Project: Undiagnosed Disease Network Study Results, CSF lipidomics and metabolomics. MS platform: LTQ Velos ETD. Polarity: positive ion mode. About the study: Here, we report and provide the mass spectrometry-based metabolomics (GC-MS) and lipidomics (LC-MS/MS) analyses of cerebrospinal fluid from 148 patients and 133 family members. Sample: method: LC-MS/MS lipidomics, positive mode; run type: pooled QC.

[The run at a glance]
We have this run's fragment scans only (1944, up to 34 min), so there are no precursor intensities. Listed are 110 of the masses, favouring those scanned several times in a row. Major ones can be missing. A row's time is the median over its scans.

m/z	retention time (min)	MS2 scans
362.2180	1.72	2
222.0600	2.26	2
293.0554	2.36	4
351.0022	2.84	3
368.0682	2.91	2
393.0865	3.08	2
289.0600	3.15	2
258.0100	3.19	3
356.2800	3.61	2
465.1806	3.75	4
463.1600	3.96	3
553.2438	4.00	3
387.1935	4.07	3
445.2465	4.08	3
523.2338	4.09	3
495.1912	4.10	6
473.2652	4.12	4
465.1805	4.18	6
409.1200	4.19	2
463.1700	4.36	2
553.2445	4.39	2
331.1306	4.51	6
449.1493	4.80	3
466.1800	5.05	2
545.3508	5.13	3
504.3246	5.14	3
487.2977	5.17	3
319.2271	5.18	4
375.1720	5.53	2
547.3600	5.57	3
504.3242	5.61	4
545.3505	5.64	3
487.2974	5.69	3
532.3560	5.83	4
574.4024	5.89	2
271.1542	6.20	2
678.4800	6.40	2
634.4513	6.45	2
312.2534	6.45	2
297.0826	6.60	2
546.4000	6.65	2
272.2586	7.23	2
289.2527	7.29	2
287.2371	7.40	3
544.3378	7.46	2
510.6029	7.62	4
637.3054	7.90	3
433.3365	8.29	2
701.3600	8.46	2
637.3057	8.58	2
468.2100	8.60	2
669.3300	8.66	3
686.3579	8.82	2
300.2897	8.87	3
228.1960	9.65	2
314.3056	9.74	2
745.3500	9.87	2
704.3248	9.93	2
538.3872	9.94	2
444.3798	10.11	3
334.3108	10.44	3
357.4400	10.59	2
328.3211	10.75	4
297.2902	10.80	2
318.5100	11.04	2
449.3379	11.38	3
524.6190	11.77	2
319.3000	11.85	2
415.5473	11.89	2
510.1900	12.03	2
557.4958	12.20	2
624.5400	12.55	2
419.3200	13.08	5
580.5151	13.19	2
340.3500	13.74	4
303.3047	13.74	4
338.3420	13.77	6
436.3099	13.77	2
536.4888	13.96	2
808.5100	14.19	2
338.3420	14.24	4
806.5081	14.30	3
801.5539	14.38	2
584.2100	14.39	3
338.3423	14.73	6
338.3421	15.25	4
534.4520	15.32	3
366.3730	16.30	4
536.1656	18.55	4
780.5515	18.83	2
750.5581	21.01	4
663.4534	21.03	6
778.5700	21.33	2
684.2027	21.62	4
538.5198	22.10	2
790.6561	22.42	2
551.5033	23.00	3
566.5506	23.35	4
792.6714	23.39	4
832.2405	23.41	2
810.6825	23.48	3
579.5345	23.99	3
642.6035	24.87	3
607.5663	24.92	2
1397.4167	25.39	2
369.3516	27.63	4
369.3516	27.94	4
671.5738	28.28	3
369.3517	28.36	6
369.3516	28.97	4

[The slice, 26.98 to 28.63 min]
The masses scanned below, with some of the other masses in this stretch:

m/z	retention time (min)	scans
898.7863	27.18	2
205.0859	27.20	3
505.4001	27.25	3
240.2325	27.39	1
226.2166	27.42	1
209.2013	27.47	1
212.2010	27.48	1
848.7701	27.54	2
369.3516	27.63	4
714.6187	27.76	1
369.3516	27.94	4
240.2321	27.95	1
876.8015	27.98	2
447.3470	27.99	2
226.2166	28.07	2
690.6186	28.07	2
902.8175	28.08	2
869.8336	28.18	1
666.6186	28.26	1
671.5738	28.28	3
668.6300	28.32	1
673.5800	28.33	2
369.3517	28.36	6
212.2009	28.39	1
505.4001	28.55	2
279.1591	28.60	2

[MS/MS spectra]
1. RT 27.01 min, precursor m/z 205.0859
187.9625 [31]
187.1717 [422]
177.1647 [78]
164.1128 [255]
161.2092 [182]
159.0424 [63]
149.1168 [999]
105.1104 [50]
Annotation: Ion formula probably C12H13O3+. A better scan would help confirm this. Much of the strong signal is not assigned to this ion.

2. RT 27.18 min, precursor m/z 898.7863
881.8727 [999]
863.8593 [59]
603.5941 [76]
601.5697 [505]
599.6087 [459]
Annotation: Ion formula probably C57H104NO6+. A better scan would help confirm this. Much of the strong signal is not assigned to this ion.

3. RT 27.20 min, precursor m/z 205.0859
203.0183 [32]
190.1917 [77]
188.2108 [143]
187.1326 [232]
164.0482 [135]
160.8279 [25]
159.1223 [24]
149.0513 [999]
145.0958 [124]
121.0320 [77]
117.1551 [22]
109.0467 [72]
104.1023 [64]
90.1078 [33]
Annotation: Ion formula probably C12H13O3+. A better scan would help confirm this. Much of the strong signal is not assigned to this ion.

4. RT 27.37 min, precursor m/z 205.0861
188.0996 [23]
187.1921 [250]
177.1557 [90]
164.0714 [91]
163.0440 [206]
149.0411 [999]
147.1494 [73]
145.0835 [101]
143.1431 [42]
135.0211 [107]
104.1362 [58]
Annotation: The ion is C12H13O3+. A better scan would help confirm this. Much of the strong signal is not assigned to this ion.

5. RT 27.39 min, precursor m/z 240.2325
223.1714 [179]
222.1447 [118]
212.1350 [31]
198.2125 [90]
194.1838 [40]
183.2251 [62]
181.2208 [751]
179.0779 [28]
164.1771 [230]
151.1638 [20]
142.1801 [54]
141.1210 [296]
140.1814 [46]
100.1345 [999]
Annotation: Ion formula probably C15H30NO+. A better scan would help confirm this.

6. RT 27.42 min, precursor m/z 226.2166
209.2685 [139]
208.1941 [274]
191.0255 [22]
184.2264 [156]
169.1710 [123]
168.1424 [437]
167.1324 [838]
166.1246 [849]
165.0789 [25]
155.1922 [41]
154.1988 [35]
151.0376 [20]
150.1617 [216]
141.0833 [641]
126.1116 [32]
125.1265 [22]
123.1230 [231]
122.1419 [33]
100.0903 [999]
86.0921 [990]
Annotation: Ion formula probably C14H28NO+. A better scan would help confirm this. Much of the strong signal is not assigned to this ion.

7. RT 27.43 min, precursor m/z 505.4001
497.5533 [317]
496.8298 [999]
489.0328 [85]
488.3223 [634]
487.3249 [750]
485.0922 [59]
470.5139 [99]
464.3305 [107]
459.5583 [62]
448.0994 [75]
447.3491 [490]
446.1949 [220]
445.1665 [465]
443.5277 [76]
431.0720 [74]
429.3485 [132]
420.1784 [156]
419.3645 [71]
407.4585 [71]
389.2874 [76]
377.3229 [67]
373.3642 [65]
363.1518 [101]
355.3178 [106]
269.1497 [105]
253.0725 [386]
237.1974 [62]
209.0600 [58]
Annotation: Ion formula probably C30H53N2O4+. A better scan would help confirm this.

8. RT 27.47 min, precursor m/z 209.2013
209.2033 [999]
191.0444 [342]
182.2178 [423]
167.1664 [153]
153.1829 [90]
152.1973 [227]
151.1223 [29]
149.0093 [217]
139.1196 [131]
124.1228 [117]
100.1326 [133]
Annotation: The ion is C13H25N2+. A better scan would help confirm this.

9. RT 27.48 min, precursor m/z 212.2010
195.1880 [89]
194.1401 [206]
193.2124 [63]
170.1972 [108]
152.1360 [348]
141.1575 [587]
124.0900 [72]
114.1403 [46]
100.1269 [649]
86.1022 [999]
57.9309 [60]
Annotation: Ion formula probably C13H26NO+. A better scan would help confirm this. Much of the strong signal is not assigned to this ion.

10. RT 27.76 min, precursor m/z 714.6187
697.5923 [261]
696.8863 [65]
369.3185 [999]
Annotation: Ion formula probably C49H80NO2+. A better scan would help confirm this.

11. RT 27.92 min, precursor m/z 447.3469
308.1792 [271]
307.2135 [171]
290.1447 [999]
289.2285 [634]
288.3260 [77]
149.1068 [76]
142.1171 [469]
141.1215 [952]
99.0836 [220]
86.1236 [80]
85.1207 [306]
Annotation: Ion formula probably C28H47O4+. A better scan would help confirm this. Much of the strong signal is not assigned to this ion.

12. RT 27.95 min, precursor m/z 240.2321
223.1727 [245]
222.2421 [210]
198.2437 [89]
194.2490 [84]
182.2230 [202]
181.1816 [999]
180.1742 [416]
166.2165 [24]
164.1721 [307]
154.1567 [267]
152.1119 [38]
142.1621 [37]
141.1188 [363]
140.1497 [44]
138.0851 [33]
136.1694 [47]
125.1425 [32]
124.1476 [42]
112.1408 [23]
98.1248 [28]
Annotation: Ion formula probably C15H30NO+. A better scan would help confirm this.

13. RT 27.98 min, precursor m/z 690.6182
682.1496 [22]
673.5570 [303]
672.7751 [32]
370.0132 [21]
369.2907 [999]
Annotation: Ion formula probably C47H80NO2+. A better scan would help confirm this. Much of the strong signal is not assigned to this ion.

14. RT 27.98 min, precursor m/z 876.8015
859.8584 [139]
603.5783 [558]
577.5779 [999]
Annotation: The ion is C55H106NO6+. A better scan would help confirm this.

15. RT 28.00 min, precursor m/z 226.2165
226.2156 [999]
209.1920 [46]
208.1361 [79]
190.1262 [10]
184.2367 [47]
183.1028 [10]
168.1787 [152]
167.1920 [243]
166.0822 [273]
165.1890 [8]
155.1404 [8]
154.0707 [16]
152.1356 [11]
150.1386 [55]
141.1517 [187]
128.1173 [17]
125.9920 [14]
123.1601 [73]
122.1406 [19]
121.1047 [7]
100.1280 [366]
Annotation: Ion formula probably C14H28NO+. A better scan would help confirm this.

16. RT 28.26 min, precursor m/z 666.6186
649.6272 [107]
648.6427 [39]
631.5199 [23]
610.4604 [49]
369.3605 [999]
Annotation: Ion formula probably C45H80NO2+. Class: Steroids and steroid derivatives. A better scan would help confirm this.

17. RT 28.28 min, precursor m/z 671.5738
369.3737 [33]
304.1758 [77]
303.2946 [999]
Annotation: The ion is C45H76NaO2+. A better scan would help confirm this. Much of the strong signal is not assigned to this ion.

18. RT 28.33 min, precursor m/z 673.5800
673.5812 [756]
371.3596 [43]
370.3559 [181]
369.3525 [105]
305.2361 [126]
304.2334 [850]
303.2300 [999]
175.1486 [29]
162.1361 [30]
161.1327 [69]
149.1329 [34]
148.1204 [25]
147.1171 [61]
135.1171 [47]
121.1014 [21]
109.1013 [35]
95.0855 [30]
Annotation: Ion formula probably C45H76NaO2+. The selected precursor is its M+2 isotope peak.

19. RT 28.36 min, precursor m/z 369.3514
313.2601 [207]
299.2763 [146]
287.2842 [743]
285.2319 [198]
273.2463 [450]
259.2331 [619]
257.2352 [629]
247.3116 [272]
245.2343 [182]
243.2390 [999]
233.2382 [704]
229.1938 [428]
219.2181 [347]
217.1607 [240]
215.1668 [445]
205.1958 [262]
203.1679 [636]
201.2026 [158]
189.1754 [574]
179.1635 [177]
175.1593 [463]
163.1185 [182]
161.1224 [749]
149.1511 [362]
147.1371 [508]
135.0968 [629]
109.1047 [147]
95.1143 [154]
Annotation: Ion formula probably C27H45+. A better scan would help confirm this. Much of the strong signal is not assigned to this ion.

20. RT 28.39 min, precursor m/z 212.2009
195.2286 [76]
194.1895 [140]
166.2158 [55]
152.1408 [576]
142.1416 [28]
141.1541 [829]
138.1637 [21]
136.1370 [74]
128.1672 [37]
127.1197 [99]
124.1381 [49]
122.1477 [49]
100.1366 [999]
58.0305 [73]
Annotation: Ion formula probably C13H26NO+. A better scan would help confirm this.

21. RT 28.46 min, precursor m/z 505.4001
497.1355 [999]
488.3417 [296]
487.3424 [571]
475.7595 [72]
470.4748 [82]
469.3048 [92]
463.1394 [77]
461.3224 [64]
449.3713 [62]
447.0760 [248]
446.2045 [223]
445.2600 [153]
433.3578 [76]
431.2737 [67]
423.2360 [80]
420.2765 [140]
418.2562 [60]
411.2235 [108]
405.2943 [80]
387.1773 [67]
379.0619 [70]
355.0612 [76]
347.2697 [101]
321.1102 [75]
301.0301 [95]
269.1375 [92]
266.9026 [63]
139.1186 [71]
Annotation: Ion formula probably C30H53N2O4+. A better scan would help confirm this.

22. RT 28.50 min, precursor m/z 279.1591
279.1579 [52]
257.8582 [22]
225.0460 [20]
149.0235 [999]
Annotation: Ion C16H23O4+, likely [M+H]+ of C16H22O4; structure open. Class: Benzene and substituted derivatives.
Chance of each structure for C16H22O4 [M+H]+: 0.35 Dibutyl phthalate, CCCCOC(=O)c1ccccc1C(=O)OCCCC | 0.07 Diisobutyl phthalate, CC(C)COC(=O)c1ccccc1C(=O)OCC(C)C | 0.06 Octyl hydrogen phthalate, CCCCCCCCOC(=O)c1ccccc1C(=O)O | 0.52 something else
Peak assignments: 279.1579 = precursor | 149.0235 = C8H5O3+ (loss of C8H18O)

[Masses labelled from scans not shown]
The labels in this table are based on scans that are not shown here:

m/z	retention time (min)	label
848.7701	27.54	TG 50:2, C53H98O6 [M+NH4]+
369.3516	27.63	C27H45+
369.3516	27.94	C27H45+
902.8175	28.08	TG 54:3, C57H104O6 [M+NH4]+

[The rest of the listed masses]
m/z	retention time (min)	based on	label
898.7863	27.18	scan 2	tentatively C57H104NO6+ (the spectrum may be mixed)
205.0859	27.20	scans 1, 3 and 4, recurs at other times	tentatively C12H13O3+ (the spectrum may be mixed) (perhaps background, or a peak's tail)
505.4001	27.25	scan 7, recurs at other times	tentatively C30H53N2O4+ (perhaps background, or a peak's tail)
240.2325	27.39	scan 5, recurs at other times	tentatively C15H30NO+ (perhaps background, or a peak's tail)
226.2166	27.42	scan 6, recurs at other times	tentatively C14H28NO+ (the spectrum may be mixed) (perhaps background, or a peak's tail)
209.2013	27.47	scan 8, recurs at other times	probably C13H25N2+ (perhaps background, or a peak's tail)
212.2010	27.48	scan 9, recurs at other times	tentatively C13H26NO+ (the spectrum may be mixed) (perhaps background, or a peak's tail)
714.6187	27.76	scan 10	tentatively C49H80NO2+
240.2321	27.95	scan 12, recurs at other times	tentatively C15H30NO+ (perhaps background, or a peak's tail)
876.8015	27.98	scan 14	probably C55H106NO6+
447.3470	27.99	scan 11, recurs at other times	tentatively C28H47O4+ (the spectrum may be mixed) (perhaps background, or a peak's tail)
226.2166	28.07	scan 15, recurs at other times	tentatively C14H28NO+ (perhaps background, or a peak's tail)
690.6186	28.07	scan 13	tentatively C47H80NO2+ (the spectrum may be mixed)
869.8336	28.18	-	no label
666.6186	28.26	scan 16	tentatively C45H80NO2+
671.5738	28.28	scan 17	probably C45H76NaO2+ (the spectrum may be mixed)
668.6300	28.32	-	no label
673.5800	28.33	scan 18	perhaps an isotope peak of C45H76NaO2+
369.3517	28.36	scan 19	tentatively C27H45+ (the spectrum may be mixed)
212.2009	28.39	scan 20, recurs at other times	tentatively C13H26NO+ (perhaps background, or a peak's tail)
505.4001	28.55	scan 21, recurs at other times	tentatively C30H53N2O4+ (perhaps background, or a peak's tail)
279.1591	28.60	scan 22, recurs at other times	probably C16H22O4 [M+H]+ (perhaps background, or a peak's tail)